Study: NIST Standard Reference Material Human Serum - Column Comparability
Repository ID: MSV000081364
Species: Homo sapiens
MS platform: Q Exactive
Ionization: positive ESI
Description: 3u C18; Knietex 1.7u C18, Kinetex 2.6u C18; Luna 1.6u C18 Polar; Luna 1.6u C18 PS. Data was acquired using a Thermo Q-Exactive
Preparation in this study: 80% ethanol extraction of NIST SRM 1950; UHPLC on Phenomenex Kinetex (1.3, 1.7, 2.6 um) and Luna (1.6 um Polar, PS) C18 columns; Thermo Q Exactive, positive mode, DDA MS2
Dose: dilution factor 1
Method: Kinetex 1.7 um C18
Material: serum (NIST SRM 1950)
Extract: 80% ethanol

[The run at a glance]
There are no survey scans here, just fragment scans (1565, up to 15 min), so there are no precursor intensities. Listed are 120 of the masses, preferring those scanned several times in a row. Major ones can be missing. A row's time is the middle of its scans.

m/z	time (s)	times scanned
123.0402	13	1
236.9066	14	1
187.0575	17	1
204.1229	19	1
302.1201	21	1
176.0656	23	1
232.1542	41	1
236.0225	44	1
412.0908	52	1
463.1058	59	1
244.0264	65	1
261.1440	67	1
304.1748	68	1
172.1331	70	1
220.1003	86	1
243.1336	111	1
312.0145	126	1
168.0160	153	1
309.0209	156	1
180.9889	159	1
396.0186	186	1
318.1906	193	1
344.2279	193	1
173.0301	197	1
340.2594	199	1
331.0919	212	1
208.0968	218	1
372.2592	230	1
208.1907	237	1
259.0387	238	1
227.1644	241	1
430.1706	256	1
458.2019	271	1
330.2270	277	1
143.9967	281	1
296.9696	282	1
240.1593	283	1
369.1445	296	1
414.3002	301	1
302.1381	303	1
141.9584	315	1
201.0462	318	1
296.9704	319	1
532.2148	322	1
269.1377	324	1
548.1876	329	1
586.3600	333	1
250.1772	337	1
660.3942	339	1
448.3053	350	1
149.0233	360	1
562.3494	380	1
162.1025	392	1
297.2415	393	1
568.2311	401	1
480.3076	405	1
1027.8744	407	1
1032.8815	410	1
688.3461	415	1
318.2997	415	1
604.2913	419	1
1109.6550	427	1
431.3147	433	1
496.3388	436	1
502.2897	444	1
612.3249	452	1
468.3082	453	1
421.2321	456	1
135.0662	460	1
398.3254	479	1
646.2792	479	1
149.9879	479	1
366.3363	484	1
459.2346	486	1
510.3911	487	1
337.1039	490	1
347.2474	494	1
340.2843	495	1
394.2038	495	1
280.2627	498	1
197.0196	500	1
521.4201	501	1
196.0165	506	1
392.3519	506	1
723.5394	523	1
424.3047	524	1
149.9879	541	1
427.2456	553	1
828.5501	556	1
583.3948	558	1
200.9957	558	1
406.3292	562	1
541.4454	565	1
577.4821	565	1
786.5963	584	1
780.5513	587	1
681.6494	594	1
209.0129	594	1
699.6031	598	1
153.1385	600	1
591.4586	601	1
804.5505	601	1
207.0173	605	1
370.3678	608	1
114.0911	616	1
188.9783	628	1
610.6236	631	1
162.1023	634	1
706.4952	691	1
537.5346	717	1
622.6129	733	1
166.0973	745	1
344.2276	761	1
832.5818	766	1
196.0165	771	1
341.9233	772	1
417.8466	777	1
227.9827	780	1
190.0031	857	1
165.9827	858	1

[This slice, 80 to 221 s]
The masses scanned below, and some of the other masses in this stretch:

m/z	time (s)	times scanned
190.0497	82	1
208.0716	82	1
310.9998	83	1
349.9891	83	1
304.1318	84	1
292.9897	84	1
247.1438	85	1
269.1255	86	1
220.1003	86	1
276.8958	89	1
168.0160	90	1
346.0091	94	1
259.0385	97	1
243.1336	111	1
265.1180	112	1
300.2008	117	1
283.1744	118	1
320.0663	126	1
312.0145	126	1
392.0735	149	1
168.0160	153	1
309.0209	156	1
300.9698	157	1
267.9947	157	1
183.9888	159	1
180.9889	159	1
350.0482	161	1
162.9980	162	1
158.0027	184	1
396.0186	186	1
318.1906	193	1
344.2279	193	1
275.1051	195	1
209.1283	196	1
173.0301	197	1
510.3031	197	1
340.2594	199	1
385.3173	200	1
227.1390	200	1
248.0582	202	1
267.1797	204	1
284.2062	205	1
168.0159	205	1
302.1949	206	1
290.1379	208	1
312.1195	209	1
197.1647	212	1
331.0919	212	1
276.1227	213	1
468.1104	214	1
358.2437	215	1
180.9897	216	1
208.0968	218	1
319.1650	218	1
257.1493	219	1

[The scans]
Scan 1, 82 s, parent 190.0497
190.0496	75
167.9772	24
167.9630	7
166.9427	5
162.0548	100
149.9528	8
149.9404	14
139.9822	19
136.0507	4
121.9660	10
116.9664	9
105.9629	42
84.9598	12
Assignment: Composition C10H8NO3+; not identified further. This scan alone may not settle the call.

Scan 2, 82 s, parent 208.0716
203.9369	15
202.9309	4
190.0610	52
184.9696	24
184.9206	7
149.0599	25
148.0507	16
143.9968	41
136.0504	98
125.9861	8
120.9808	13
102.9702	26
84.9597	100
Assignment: C9H10N3O3+; most likely C9H9N3O3 as [M+H]+. No structure assigned.

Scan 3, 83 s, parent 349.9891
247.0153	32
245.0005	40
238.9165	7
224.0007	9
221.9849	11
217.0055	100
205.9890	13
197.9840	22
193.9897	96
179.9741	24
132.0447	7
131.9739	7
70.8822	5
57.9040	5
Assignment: Candidate ion formulas, none certain: C9H14NNaO6PS2+ 0.13. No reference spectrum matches.

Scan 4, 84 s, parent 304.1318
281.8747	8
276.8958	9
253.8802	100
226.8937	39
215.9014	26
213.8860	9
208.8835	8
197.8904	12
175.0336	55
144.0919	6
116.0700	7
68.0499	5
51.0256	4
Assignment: Low-mass fragments fit 116.0700 C5H10NO2+, 68.0499 C4H6N+. No formula scored well. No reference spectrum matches.

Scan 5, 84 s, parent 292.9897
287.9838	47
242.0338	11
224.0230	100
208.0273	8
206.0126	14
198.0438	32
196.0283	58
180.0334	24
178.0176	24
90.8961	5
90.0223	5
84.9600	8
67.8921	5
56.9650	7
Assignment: Probably not a sample metabolite as such: calcium adduct ion, CaC10H9N2O4S+. Estimated probability 0.65.

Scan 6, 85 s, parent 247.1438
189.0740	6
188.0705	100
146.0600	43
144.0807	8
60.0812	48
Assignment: [M+H]+, C14H18N2O2, c1cccc2[nH]cc(CC(C(=O)[O-])[N+](C)(C)C)c12, Hypaphorine [level 2] No standard was run, so an isomer is possible.
Peak formulas, by exact mass: 188.0705 = C11H10NO2+; 146.0600 = C9H8NO+; 144.0807 = C10H10N+; 60.0812 = C3H10N+ protonated trimethylamine

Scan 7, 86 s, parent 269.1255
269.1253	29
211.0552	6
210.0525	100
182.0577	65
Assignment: Appears at about the same time as scan 6, and the two masses fit one molecule, C14H18N2O2, as [M+H]+ there and [M+Na]+ here. [M+Na]+ of C14H18N2O2, probably Hypaphorine, C[N+](C)(C)C(Cc1c[nH]c2ccccc12)C(=O)O. Estimated probability 0.81.
Structure candidates, most likely first: Hypaphorine, C[N+](C)(C)C(Cc1c[nH]c2ccccc12)C(=O)O as [M+Na]+ (0.81); 3-(1H-indol-3-yl)-2-(propylamino)propanoic acid, CCCNC(Cc1c[nH]c2ccccc12)C(=O)O as [M+Na]+ (0.07); not listed (0.12)
Peak formulas, by exact mass: 269.1253 = C14H18N2NaO2+ precursor; 210.0525 = C11H9NNaO2+; 182.0577 = C10H9NNaO+

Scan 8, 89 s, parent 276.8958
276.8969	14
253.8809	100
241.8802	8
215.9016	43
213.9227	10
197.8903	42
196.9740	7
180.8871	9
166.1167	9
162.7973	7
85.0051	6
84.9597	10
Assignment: Reads as inorganic or metal-containing ion. Estimated probability 0.80.

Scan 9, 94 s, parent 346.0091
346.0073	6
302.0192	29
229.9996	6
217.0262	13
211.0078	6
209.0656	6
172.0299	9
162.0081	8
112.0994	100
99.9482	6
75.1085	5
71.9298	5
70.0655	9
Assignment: Mass differences fit CO2 to 302.0192. Low-mass fragments fit 70.0655 C4H8N+. No formula scored well. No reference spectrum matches.

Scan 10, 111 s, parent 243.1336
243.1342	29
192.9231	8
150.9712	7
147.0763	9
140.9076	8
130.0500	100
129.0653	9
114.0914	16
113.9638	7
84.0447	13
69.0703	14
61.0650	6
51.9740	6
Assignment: C11H19N2O4+; most likely C11H18N2O4 as [M+H]+. No structure assigned. Estimated probability 0.93.
Structure candidates for C11H18N2O4 [M+H]+, most likely first: C=CCCCC(=O)NC(CCC(N)=O)C(=O)O (in silico) (0.11); not listed (0.89)
Peak formulas, by exact mass: 243.1342 = C11H19N2O4+ precursor; 147.0763 = C5H11N2O3+; 130.0500 = C5H8NO3+; 129.0653 = C5H9N2O2+; 114.0914 = C6H12NO+; 84.0447 = C4H6NO+; 69.0703 = C5H9+; 61.0650 = C3H9O+

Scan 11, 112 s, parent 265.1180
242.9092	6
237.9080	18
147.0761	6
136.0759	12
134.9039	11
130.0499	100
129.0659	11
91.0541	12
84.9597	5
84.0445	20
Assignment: Putatively Phenylacetylglutamine (C13H16N2O4, [M+H]+): NC(=O)CCC(NC(=O)Cc1ccccc1)C(=O)O.
Peak formulas, by exact mass: 147.0761 = C5H11N2O3+ (*NC(CCC(N)=O)C(=O)O); 136.0759 = C8H10NO+ (*NC(=O)Cc1ccccc1); 130.0499 = C5H8NO3+ (*C(CCC(N)=O)C(=O)O); 129.0659 = C5H9N2O2+; 91.0541 = C7H7+ benzyl/tropylium; 84.0445 = C4H6NO+

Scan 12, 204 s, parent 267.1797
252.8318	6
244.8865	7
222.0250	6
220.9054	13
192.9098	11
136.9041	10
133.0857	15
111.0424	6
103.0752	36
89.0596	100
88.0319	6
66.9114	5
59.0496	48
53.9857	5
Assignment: C12H27O6+; most likely C12H26O6 as [M+H]+. No structure assigned. Estimated probability 0.95.
Structure candidates for C12H26O6 [M+H]+, most likely first: CC(O)COCCOCCOCCOCC(C)O (0.08); CC(CO)OCCOCCOCCOC(C)CO (0.05); OCCCOCCOCCOCCOCCCO (0.05); CC(CO)OCC(C)OCCOCCOCCO (in silico) (0.04); CC(O)COC(C)COCCOCCOCCO (in silico) (0.03); not listed (0.75)
Peak formulas, by exact mass: 133.0857 = C6H13O3+; 103.0752 = C5H11O2+; 89.0596 = C4H9O2+; 59.0496 = C3H7O+

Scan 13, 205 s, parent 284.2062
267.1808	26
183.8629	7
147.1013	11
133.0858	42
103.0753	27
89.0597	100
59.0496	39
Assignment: Appears at about the same time as scan 12, and together they fit one molecule, C12H26O6, as [M+H]+ there and [M+NH4]+ here. That would make the ion C12H30NO6+.
Structure candidates for C12H26O6 [M+NH4]+, most likely first: CC(CO)OCC(C)OCCOCCOCCO (in silico) (0.05); CC(O)COC(C)COCCOCCOCCO (in silico) (0.05); COCCOCCOCCOCCOC(C)CO (0.03); not listed (0.87)
Peak formulas, by exact mass: 267.1808 = C12H27O6+; 147.1013 = C7H15O3+; 133.0858 = C6H13O3+; 103.0753 = C5H11O2+; 89.0597 = C4H9O2+; 59.0496 = C3H7O+

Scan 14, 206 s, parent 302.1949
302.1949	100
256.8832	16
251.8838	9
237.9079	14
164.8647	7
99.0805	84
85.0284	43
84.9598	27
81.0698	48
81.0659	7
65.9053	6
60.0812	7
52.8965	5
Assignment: Level 3: CAR 8:1;O | C15H27NO5 | [M+H]+. Only the carbons, unsaturation and extra oxygens of the chain are known.
Peak formulas, by exact mass: 302.1949 = C15H28NO5+ precursor; 99.0805 = C6H11O+; 85.0284 = C4H5O2+; 81.0698 = C6H9+; 60.0812 = C3H10N+

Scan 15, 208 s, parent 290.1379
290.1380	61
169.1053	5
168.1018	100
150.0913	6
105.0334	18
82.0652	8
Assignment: [M+H]+ of Benzoylecgonine (C16H19NO4); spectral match. CN1C2CCC1C(C(=O)O)C(OC(=O)c1ccccc1)C2.
Peak formulas, by exact mass: 290.1380 = C16H20NO4+ precursor; 168.1018 = C9H14NO2+ (*C1CC2CCC(C1C(=O)O)N2C); 150.0913 = C9H12NO+; 105.0334 = C7H5O+ benzoyl; 82.0652 = C5H8N+

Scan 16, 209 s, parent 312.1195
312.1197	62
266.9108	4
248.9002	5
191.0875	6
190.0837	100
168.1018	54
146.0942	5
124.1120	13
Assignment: Appears at about the same time as scan 15, and together they fit one molecule, C16H19NO4, as [M+H]+ there and [M+Na]+ here. C16H19NO4, seen as [M+Na]+; assigned to Benzoylecgonine, CN1C2CCC1C(C(=O)O)C(OC(=O)c1ccccc1)C2. Estimated probability 0.92.
Structure candidates for C16H19NO4 [M+Na]+, most likely first: Benzoylecgonine, CN1C2CCC1C(C(=O)O)C(OC(=O)c1ccccc1)C2 (0.92); not listed (0.08)
Peak formulas, by exact mass: 312.1197 = C16H19NNaO4+ precursor; 190.0837 = C9H13NNaO2+; 168.1018 = C9H14NO2+ (*C1CC2CCC(C1C(=O)O)N2C); 146.0942 = C8H13NNa+; 124.1120 = C8H14N+

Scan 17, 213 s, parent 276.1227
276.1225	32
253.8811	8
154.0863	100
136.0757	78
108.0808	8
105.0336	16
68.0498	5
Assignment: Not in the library, but it fragments like Norcocaine (COC(=O)C1C2CCC(CC1OC(=O)c1ccccc1)N2) offset by -14.0157 = -CH2. So [M+H]+ of C15H17NO4. Suggests one CH2 fewer (demethylated form or lower homolog).
Peak formulas, by exact mass: 276.1225 = C15H18NO4+ precursor; 154.0863 = C8H12NO2+; 136.0757 = C8H10NO+; 108.0808 = C7H10N+; 105.0336 = C7H5O+; 68.0498 = C4H6N+

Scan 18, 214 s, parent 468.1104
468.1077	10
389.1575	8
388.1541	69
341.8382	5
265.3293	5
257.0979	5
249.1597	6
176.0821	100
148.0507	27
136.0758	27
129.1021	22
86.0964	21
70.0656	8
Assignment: C19H23ClN5O5S+; most likely C19H22ClN5O5S as [M+H]+. No structure assigned. Estimated probability 0.92.
Structure candidates for C19H22ClN5O5S [M+H]+, most likely first: O=c1n(CCCN2CCN(c3ccc(OS(=O)(=O)O)c(Cl)c3)CC2)nc2ccccn12 (in silico) (0.13); O=c1n(CCCN2CCN(c3ccc(Cl)c(OS(=O)(=O)O)c3)CC2)nc2ccccn12 (in silico) (0.08); not listed (0.79)
Peak formulas, by exact mass: 468.1077 = C19H23ClN5O5S+ precursor; 388.1541 = C19H23ClN5O2+; 249.1597 = C14H21N2O2+; 176.0821 = C9H10N3O+; 148.0507 = C7H6N3O+; 136.0758 = C8H10NO+; 129.1021 = C6H13N2O+; 86.0964 = C5H12N+; 70.0656 = C4H8N+

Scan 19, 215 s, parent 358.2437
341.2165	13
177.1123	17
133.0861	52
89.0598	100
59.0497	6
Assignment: C15H36NO8+; most likely C15H32O8 as [M+NH4]+. No structure assigned. Estimated probability 1.00.
Peak formulas, by exact mass: 341.2165 = C15H33O8+; 177.1123 = C8H17O4+; 133.0861 = C6H13O3+; 89.0598 = C4H9O2+; 59.0497 = C3H7O+

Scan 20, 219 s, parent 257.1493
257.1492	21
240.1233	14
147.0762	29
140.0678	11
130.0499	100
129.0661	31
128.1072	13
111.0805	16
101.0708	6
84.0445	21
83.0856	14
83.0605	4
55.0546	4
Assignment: C12H21N2O4+; most likely C12H20N2O4 as [M+H]+. No structure assigned. Estimated probability 0.74. Class: Carboxylic acids and derivatives.
Structure candidates for C12H20N2O4 [M+H]+, most likely first: N(2)-[(2E)-3-methylhex-2-enoyl]-glutamine, CCCC(C)=CC(=O)NC(CCC(N)=O)C(=O)O (0.17); 5-amino-2-(hept-2-enoylamino)-5-oxopentanoic acid, CCCCC=CC(=O)NC(CCC(N)=O)C(=O)O (in silico) (0.06); not listed (0.77)
Peak formulas, by exact mass: 257.1492 = C12H21N2O4+ precursor; 240.1233 = C12H18NO4+; 147.0762 = C5H11N2O3+; 130.0499 = C5H8NO3+; 129.0661 = C5H9N2O2+; 128.1072 = C7H14NO+; 111.0805 = C7H11O+; 101.0708 = C4H9N2O+; 84.0445 = C4H6NO+; 83.0856 = C6H11+; 83.0605 = C4H7N2+; 55.0546 = C4H7+

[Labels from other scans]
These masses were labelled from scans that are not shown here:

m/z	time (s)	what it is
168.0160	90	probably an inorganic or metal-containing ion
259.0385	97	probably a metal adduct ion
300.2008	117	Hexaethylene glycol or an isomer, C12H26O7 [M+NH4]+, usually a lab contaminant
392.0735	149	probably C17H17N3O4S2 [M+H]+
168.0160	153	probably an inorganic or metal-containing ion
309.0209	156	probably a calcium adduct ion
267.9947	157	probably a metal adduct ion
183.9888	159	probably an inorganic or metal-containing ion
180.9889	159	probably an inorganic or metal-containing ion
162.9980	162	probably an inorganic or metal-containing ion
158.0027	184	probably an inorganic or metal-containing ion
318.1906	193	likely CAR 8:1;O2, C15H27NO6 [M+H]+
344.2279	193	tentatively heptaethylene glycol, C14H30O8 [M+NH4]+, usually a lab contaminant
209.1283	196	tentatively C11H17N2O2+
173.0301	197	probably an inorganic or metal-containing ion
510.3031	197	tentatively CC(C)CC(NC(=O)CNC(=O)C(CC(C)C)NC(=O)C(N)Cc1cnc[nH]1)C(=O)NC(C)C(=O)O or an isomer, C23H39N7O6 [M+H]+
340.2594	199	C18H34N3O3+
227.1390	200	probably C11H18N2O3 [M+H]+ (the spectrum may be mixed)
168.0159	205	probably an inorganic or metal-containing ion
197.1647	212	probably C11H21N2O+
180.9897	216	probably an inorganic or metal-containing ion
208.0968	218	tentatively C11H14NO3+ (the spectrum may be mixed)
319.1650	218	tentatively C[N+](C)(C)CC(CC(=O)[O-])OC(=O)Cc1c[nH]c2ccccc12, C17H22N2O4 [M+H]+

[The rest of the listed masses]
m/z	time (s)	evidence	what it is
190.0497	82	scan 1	probably C10H8NO3+
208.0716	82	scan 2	probably C9H9N3O3 [M+H]+
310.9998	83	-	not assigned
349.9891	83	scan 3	not assigned
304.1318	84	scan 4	not assigned
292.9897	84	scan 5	probably a calcium adduct ion
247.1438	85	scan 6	putatively Hypaphorine, C14H18N2O2 [M+H]+
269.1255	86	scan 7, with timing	probably [M+Na]+ of the molecule that gives 247.1438 (putatively Hypaphorine)
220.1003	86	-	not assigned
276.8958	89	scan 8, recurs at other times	probably an inorganic or metal-containing ion (perhaps background, or a peak's tail)
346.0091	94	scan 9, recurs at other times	not assigned (perhaps background, or a peak's tail)
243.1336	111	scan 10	probably C11H18N2O4 [M+H]+
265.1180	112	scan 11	putatively Phenylacetylglutamine, C13H16N2O4 [M+H]+
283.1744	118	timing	probably [M+H]+ of the molecule that gives 300.2008 (Hexaethylene glycol or an isomer), usually a lab contaminant
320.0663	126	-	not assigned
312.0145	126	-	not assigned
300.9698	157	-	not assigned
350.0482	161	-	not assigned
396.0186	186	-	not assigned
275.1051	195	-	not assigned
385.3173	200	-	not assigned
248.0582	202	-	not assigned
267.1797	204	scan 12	probably C12H26O6 [M+H]+
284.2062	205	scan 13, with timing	probably [M+NH4]+ of the molecule that gives 267.1797 (C12H26O6)
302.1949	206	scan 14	CAR 8:1;O, C15H27NO5 [M+H]+
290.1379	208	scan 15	putatively Benzoylecgonine, C16H19NO4 [M+H]+
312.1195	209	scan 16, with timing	probably [M+Na]+ of the molecule that gives 290.1379 (putatively Benzoylecgonine)
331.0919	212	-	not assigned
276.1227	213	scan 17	probably C15H17NO4 [M+H]+
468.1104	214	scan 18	probably C19H22ClN5O5S [M+H]+
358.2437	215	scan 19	probably C15H32O8 [M+NH4]+
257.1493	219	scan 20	probably C12H20N2O4 [M+H]+

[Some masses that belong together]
- At 85 s, 2 masses probably come from one molecule, putatively Hypaphorine (C14H18N2O2): 247.1438 [M+H]+ and 269.1255 [M+Na]+.
- At 117 s, 2 masses probably come from one molecule, Hexaethylene glycol or an isomer (C12H26O7), usually a lab contaminant: 300.2008 [M+NH4]+ and 283.1744 [M+H]+.
- At 204 s, 2 masses probably come from one molecule, C12H26O6: 267.1797 [M+H]+ and 284.2062 [M+NH4]+.
- At 208 s, 2 masses probably come from one molecule, putatively Benzoylecgonine (C16H19NO4): 290.1379 [M+H]+ and 312.1195 [M+Na]+.